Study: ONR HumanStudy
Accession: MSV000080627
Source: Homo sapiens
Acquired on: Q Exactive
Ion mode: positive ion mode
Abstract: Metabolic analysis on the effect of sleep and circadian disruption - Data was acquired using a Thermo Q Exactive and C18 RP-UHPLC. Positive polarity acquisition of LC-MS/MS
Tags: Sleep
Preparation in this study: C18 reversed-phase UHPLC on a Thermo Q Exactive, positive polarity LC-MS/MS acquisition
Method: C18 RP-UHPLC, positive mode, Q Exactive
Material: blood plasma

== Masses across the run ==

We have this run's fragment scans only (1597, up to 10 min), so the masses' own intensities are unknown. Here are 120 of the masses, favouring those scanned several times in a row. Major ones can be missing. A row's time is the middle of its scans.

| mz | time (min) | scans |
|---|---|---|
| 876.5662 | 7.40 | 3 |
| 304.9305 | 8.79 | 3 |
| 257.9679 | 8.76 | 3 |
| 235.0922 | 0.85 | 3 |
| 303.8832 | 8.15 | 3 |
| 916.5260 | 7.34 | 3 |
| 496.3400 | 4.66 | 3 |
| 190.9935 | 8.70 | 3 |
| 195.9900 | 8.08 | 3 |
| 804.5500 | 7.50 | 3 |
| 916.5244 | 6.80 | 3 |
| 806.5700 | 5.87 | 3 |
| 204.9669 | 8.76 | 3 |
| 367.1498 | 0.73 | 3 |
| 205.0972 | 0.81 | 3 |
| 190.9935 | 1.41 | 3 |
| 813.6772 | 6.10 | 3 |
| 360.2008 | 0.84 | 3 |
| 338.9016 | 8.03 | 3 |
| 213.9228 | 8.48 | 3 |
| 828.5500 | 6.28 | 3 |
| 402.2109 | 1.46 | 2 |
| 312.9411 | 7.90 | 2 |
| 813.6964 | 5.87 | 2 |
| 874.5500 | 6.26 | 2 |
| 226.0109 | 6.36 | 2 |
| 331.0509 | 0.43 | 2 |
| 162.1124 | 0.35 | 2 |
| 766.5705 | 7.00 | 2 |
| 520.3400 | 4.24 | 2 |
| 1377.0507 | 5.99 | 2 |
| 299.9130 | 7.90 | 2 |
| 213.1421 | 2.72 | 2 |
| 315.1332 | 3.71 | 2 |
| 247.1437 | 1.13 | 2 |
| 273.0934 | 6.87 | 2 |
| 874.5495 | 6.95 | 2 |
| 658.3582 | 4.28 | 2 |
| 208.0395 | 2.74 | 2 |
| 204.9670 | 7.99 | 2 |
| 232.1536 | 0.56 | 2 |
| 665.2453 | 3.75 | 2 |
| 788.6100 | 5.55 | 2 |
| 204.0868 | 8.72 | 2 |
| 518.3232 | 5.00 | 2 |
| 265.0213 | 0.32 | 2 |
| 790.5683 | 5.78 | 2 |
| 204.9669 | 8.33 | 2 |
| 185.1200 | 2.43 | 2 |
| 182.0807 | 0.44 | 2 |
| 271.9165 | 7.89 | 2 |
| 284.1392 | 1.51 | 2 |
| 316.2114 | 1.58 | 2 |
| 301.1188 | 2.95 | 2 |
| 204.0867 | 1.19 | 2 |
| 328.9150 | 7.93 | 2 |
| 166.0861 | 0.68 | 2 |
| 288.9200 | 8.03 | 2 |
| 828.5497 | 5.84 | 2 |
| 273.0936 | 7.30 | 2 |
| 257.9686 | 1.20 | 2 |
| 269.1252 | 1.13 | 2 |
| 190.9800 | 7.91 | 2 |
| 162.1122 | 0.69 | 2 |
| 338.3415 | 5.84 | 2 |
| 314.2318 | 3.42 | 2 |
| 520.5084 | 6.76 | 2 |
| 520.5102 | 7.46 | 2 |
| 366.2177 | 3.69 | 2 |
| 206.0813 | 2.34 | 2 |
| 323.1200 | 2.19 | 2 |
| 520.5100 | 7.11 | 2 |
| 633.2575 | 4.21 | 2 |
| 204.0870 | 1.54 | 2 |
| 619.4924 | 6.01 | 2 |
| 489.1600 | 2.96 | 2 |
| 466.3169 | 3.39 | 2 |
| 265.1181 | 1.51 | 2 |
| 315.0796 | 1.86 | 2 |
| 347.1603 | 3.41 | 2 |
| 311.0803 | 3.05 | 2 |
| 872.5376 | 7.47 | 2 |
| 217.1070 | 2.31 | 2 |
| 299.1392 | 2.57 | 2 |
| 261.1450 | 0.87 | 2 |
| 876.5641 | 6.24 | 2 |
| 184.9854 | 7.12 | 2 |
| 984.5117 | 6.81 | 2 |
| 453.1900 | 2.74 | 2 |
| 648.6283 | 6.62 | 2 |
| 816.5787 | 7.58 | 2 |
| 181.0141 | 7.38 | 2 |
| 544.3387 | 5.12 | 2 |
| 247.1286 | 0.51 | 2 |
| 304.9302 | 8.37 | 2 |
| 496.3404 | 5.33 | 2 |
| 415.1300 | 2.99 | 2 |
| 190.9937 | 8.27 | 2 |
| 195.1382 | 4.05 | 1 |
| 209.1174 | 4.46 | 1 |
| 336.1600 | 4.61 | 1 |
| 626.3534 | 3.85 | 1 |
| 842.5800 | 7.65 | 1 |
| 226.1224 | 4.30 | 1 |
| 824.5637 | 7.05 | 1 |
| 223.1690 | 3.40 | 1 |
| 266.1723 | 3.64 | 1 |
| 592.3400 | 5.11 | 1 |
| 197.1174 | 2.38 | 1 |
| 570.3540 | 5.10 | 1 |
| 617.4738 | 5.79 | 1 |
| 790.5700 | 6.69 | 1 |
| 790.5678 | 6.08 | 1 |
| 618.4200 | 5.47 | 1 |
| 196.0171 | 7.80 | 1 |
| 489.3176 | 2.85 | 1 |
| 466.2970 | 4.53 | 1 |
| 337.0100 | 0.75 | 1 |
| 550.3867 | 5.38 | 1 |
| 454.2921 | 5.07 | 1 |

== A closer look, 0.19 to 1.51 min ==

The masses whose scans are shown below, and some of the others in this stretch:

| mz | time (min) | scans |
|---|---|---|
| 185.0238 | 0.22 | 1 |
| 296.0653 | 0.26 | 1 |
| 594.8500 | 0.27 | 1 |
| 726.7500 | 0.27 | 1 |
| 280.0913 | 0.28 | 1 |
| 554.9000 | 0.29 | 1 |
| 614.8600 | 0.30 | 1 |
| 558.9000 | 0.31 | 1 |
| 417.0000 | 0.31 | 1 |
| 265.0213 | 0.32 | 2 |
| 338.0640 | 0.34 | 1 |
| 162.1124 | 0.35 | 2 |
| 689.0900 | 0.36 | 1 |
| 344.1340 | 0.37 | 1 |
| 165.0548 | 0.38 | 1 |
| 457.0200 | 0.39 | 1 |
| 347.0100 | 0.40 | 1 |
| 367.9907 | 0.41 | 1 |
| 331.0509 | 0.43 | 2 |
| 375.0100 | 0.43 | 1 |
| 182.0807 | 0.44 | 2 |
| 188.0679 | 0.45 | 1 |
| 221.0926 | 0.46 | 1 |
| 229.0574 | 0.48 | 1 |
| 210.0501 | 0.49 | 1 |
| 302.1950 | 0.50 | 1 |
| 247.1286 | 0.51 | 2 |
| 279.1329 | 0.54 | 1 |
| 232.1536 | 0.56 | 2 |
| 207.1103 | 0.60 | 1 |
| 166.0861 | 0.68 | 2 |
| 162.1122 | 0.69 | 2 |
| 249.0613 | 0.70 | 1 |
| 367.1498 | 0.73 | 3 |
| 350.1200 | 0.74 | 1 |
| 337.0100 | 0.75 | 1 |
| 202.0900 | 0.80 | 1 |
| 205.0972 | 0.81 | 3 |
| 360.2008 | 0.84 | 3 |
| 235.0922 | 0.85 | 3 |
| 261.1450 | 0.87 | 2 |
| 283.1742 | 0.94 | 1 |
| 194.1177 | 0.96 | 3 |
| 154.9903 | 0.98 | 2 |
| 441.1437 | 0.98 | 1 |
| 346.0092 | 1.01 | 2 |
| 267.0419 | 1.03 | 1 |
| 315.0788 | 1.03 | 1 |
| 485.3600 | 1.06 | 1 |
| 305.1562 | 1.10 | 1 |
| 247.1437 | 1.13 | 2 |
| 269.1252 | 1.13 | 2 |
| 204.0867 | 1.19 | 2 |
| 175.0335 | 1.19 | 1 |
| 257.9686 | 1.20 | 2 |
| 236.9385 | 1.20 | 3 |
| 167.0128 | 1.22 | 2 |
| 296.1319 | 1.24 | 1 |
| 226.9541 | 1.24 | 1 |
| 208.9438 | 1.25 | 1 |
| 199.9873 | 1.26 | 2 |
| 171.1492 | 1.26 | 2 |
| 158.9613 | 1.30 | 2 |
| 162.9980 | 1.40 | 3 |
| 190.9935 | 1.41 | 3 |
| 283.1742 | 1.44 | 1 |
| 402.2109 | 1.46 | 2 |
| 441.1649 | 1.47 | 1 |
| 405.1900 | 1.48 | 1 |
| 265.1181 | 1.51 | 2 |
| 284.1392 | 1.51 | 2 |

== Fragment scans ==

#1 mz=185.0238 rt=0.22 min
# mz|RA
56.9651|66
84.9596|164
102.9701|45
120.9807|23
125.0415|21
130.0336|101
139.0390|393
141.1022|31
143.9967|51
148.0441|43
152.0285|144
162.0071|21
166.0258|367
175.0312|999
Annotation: Likely calcium adduct ion: CaC5H9N2O3+. This scan alone may not settle the call. Estimated probability 0.91.

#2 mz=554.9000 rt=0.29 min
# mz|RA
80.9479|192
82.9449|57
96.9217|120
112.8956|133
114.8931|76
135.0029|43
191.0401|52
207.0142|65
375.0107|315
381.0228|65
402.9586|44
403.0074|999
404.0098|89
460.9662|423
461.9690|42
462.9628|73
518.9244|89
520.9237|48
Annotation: Reads as inorganic or metal-containing ion. Estimated probability 0.80.

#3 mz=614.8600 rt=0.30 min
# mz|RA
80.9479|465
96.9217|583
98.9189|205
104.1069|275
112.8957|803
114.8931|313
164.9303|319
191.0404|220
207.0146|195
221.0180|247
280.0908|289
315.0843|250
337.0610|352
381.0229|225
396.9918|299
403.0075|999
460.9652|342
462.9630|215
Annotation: Reads as inorganic or metal-containing ion. Estimated probability 0.80.

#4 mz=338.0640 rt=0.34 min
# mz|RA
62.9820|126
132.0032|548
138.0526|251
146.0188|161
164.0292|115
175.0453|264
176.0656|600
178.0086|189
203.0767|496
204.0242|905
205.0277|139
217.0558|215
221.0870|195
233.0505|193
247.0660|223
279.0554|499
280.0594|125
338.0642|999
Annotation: Unassigned.

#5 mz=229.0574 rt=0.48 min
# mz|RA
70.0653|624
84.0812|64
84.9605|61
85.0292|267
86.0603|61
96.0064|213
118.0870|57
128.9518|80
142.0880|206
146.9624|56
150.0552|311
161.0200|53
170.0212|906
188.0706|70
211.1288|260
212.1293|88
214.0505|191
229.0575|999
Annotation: Likely formula C10H10N2O3 ([M+Na]+, ion C10H10N2NaO3+). Estimated probability 0.78.
Assigned peaks:
70.0653 C4H8N+
85.0292 C4H5O2+
86.0603 C4H8NO+
96.0064 C2H3NNaO2+
150.0552 C8H8NO2+ (loss of C2H2NNaO)
161.0200 C7H6NaO3+ (loss of C3H4N2)
170.0212 C8H5NNaO2+ (loss of C2H5NO)
229.0575 precursor

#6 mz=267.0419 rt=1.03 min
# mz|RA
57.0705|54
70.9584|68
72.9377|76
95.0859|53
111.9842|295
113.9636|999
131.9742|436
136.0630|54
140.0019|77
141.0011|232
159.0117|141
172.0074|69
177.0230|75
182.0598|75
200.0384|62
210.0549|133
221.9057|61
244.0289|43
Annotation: Likely iron adduct ion: FeC10H15N2O3+. Estimated probability 0.78.

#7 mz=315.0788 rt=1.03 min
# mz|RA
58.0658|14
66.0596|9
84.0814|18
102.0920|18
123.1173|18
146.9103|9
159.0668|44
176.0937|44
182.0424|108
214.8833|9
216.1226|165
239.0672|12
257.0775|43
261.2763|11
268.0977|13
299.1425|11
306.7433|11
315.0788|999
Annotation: Ion formula C10H16N2NaO8+; adduct and structure open. Estimated probability 0.97. Class: Carboxylic acids and derivatives.
Assigned peaks:
58.0658 C3H8N+
84.0814 C5H10N+
102.0920 C5H12NO+
159.0668 C10H9NO+•
182.0424 C6H9NNaO4+
239.0672 C10H11N2O5+
257.0775 C10H13N2O6+
315.0788 precursor

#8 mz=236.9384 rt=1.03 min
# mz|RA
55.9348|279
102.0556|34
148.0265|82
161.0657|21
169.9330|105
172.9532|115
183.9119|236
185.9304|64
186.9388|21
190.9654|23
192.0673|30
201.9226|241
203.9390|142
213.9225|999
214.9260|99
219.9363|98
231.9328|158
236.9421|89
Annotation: Reads as inorganic or metal-containing ion. Estimated probability 0.80.

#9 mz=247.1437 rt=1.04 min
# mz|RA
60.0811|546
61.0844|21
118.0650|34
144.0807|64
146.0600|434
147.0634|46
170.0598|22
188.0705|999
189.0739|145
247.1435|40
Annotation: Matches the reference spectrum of Hypaphorine. Formula C14H18N2O2, ion [M+H]+, structure C[N+](C)(C)C(Cc1c[nH]c2ccccc12)C(=O)[O-]. Compound class: Carboxylic acids and derivatives.
Assigned peaks:
60.0811 C3H10N+ protonated trimethylamine
118.0650 C8H8N+
144.0807 C10H10N+
146.0600 C9H8NO+
170.0598 C11H8NO+
188.0705 C11H10NO2+ (loss of C3H9N)
247.1435 precursor

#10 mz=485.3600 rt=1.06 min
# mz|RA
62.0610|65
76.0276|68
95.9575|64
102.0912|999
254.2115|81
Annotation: Ion formula probably C26H49N2O6+. This scan alone may not settle the call. Estimated probability 0.83.
Assigned peaks:
62.0610 C2H8NO+
102.0912 C5H12NO+
254.2115 C15H28NO2+
Structure candidates for C26H48N2O6 [M+H]+, most likely first:
CC1(C)CC(OC(=O)CCC(=O)OC2CC(C)(C)N(CCO)C(C)(C)C2)CC(C)(C)N1CCO: 0.16
CC1(C)CC(C(CC(=O)O)(C(=O)O)C2CC(C)(C)N(CCO)C(C)(C)C2)CC(C)(C)N1CCO: 0.06
CCON1C(C)(C)CC(OC(=O)CCC(=O)OC2CC(C)(C)N(OCC)C(C)(C)C2)CC1(C)C: 0.05
CC(O)N1C(C)(C)CC(OC(=O)CCC(=O)OC2CC(C)(C)N(C(C)O)C(C)(C)C2)CC1(C)C: 0.04
none of these: 0.69

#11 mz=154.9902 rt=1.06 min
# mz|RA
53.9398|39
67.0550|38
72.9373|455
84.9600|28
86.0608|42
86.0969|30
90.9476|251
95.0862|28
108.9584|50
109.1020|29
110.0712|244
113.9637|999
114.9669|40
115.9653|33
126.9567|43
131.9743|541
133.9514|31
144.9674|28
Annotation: Reads as inorganic or metal-containing ion. Estimated probability 0.80.

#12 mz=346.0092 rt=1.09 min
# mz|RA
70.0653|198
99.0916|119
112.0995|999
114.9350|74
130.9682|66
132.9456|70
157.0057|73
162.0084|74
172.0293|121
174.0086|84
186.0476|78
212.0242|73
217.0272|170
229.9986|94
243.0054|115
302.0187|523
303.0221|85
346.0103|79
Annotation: Losses from the precursor: CO2 to 302.0187. Fragments with one fitting formula: 99.0916 C5H11N2+, 70.0653 C4H8N+. Often a marker: 70.0653 (proline immonium); isomers are possible.

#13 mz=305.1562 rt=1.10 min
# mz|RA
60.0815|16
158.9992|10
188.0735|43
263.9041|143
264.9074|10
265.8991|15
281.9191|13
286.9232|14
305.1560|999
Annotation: Ion formula C12H26NaO7+; adduct and structure open. Another ion of the same compound would help confirm this.

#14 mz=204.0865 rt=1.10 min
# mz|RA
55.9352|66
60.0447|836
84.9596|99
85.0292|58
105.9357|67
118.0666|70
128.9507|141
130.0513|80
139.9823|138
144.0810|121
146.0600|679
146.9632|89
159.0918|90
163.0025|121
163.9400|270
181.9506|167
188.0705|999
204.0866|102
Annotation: Ion formula probably C8H14NO5+. This spectrum alone may not be enough to confirm it. Some main peaks are unassigned, so the spectrum may be mixed.

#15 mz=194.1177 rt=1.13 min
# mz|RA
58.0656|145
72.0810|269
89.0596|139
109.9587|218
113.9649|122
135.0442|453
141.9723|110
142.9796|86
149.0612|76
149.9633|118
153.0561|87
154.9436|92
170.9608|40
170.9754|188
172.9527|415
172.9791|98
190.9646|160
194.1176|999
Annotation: Ion formula probably C11H16NO2+.

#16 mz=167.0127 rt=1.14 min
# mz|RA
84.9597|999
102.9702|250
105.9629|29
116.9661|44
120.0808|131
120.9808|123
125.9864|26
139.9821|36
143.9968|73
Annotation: Likely calcium adduct ion: CaC5H7N2O2+. Estimated probability 0.86.

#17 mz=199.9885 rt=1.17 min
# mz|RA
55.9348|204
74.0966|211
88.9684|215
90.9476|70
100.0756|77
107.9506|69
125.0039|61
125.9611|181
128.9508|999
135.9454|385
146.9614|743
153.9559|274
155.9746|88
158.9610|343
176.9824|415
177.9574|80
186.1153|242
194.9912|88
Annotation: Reads as inorganic or metal-containing ion. Estimated probability 0.80.

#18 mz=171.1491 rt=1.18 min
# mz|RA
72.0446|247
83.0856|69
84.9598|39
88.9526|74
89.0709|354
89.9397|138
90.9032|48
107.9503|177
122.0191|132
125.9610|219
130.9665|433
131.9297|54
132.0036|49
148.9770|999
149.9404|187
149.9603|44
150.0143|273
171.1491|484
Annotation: Ion formula probably C9H19N2O+. This scan alone may not settle the call. Some main peaks are unassigned, so the spectrum may be mixed.

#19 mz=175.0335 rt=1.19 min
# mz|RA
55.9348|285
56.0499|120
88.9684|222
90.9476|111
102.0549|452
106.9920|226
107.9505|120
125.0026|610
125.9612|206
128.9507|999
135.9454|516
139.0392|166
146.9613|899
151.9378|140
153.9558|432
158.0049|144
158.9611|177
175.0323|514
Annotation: Unassigned.

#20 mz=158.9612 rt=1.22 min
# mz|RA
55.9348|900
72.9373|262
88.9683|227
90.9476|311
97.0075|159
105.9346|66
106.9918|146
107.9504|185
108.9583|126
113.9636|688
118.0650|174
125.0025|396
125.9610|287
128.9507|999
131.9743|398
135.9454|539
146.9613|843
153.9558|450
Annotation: Reads as inorganic or metal-containing ion. Estimated probability 0.80.

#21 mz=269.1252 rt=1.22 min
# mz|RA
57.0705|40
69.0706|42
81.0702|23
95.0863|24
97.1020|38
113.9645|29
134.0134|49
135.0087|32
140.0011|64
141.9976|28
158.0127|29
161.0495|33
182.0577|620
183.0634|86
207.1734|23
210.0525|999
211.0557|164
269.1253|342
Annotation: Appears at about the same time as scan 9, and the two masses fit one molecule, C14H18N2O2, as [M+H]+ there and [M+Na]+ here. Likely Hypaphorine, C[N+](C)(C)C(Cc1c[nH]c2ccccc12)C(=O)O (C14H18N2O2, [M+Na]+). Estimated probability 0.80.
Assigned peaks:
57.0705 C4H9+
69.0706 C5H9+
182.0577 C10H9NNaO+ (loss of C4H9NO)
210.0525 C11H9NNaO2+ (loss of C3H9N)
269.1253 precursor
Structure candidates, most likely first:
Hypaphorine, C[N+](C)(C)C(Cc1c[nH]c2ccccc12)C(=O)O as [M+Na]+: 0.80
3-(1H-indol-3-yl)-2-(propylamino)propanoic acid, CCCNC(Cc1c[nH]c2ccccc12)C(=O)O as [M+Na]+: 0.07
none of these: 0.13

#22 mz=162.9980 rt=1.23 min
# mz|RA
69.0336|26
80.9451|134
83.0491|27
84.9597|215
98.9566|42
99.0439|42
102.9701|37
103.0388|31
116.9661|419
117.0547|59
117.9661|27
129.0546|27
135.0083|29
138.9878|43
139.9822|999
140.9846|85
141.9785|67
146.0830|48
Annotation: Reads as inorganic or metal-containing ion. This scan alone may not settle the call. Estimated probability 0.78.

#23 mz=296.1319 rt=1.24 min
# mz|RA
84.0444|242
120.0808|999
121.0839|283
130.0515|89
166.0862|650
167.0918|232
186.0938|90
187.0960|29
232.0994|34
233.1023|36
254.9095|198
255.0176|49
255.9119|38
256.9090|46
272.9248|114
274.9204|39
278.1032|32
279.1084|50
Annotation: Fragments with one fitting formula: 120.0808 C8H10N+, 84.0444 C4H6NO+. Often a marker: 120.0808 (phenylalanine immonium), 84.0444 (glutamate or glutamine fragment); isomers are possible. Candidate ion formulas, none certain: C11H22NO8+, score 0.15.

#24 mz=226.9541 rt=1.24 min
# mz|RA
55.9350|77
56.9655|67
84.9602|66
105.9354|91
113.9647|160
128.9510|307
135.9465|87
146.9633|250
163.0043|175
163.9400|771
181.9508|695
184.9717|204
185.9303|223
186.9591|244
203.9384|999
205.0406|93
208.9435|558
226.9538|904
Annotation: Reads as salt cluster ion. Estimated probability 0.80.

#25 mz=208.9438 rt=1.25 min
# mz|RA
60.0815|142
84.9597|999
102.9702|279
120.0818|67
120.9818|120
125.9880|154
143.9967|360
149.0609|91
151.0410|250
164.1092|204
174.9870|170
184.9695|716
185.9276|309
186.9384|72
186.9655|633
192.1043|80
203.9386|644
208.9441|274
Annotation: Reads as inorganic or metal-containing ion. Estimated probability 0.80.

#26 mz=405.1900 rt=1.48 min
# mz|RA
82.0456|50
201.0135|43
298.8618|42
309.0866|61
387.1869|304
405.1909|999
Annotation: Ion formula probably C22H29O7+. This scan alone may not settle the call.

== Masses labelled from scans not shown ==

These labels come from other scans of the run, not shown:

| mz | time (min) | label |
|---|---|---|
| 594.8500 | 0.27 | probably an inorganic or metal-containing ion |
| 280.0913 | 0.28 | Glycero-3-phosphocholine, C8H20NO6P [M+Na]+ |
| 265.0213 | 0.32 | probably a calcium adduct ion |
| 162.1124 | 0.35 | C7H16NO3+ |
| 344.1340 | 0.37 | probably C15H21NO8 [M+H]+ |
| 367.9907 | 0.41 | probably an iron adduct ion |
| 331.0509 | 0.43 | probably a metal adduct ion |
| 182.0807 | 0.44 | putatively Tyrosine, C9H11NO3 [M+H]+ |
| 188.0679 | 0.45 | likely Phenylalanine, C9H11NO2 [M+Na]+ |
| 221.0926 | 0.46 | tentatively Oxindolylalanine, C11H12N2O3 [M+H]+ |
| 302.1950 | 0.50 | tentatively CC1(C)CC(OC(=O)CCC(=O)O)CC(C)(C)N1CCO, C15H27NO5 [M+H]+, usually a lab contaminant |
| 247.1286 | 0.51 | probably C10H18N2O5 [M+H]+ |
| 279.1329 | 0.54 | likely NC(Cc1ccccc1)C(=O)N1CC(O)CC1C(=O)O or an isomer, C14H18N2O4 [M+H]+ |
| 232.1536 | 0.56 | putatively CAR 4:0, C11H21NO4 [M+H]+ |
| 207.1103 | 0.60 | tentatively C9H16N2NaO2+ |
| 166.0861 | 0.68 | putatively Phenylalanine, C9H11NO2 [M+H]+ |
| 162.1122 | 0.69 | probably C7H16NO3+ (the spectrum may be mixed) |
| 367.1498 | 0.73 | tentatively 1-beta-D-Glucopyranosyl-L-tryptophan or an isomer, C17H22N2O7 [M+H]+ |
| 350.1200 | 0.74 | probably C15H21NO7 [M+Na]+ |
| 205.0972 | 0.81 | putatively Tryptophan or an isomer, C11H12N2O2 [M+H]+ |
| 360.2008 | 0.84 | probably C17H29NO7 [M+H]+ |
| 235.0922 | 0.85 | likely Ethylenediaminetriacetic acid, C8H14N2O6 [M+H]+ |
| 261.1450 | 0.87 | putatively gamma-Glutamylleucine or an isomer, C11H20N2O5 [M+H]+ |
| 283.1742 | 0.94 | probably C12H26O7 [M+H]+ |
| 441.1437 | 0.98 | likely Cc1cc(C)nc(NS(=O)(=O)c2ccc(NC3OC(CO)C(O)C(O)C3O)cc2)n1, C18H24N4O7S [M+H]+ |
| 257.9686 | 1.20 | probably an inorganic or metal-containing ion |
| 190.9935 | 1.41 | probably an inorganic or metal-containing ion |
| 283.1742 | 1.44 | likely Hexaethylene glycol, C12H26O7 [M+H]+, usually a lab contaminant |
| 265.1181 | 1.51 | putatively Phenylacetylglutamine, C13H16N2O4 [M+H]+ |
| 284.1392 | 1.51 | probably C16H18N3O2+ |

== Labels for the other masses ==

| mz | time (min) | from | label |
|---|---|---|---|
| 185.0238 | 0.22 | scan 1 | probably a calcium adduct ion |
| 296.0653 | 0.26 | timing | probably [M+K]+ of the molecule that gives 280.0913 (Glycero-3-phosphocholine) |
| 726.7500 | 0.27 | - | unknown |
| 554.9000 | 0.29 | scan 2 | probably an inorganic or metal-containing ion |
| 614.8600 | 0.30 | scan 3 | probably an inorganic or metal-containing ion |
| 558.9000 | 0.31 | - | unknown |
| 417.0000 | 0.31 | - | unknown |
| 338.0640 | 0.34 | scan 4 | unknown |
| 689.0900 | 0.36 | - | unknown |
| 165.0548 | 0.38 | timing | probably [M+H-NH3]+ of the molecule that gives 182.0807 (putatively Tyrosine) |
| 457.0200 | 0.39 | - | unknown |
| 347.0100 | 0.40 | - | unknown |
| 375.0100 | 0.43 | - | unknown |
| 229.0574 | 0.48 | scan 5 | probably C10H10N2O3 [M+Na]+ |
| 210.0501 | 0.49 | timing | probably [M+2Na-H]+ of the molecule that gives 188.0679 (likely Phenylalanine) |
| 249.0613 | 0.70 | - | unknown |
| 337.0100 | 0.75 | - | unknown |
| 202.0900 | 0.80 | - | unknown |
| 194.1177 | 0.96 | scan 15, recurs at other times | tentatively C11H16NO2+ (perhaps background, or a peak's tail) |
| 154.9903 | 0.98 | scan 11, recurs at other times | probably an inorganic or metal-containing ion (perhaps background, or a peak's tail) |
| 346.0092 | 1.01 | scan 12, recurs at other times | unknown (perhaps background, or a peak's tail) |
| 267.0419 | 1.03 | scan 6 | probably an iron adduct ion |
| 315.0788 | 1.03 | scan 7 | C10H16N2NaO8+ |
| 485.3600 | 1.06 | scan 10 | tentatively C26H49N2O6+ |
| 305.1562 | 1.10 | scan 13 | probably C12H26NaO7+ |
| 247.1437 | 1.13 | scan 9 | putatively Hypaphorine, C14H18N2O2 [M+H]+ |
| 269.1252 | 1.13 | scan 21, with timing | probably [M+Na]+ of the molecule that gives 247.1437 (putatively Hypaphorine) |
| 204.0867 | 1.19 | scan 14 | tentatively C8H14NO5+ (the spectrum may be mixed) |
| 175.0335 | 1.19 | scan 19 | unknown |
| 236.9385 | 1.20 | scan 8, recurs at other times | probably an inorganic or metal-containing ion (perhaps background, or a peak's tail) |
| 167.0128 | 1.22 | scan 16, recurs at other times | probably a calcium adduct ion (perhaps background, or a peak's tail) |
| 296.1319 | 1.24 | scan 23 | unknown |
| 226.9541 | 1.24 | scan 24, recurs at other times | probably a salt cluster ion (perhaps background, or a peak's tail) |
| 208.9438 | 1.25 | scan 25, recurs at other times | probably an inorganic or metal-containing ion (perhaps background, or a peak's tail) |
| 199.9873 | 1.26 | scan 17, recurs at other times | probably an inorganic or metal-containing ion (perhaps background, or a peak's tail) |
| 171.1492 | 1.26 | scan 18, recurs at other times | tentatively C9H19N2O+ (the spectrum may be mixed) (perhaps background, or a peak's tail) |
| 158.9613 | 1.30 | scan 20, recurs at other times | probably an inorganic or metal-containing ion (perhaps background, or a peak's tail) |
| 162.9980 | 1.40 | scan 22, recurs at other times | probably an inorganic or metal-containing ion (perhaps background, or a peak's tail) |
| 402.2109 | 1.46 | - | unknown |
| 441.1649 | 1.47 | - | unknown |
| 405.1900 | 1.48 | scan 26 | tentatively C22H29O7+ |

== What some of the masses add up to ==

- At 0.28 min, 2 masses probably come from one molecule, Glycero-3-phosphocholine (C8H20NO6P): 280.0913 [M+Na]+ and 296.0653 [M+K]+.
- At 0.44 min, 2 masses probably come from one molecule, putatively Tyrosine (C9H11NO3): 182.0807 [M+H]+ and 165.0548 [M+H-NH3]+.
- At 0.45 min, 2 masses probably come from one molecule, likely Phenylalanine (C9H11NO2): 188.0679 [M+Na]+ and 210.0501 [M+2Na-H]+.
- At 1.13 min, 2 masses probably come from one molecule, putatively Hypaphorine (C14H18N2O2): 247.1437 [M+H]+ and 269.1252 [M+Na]+.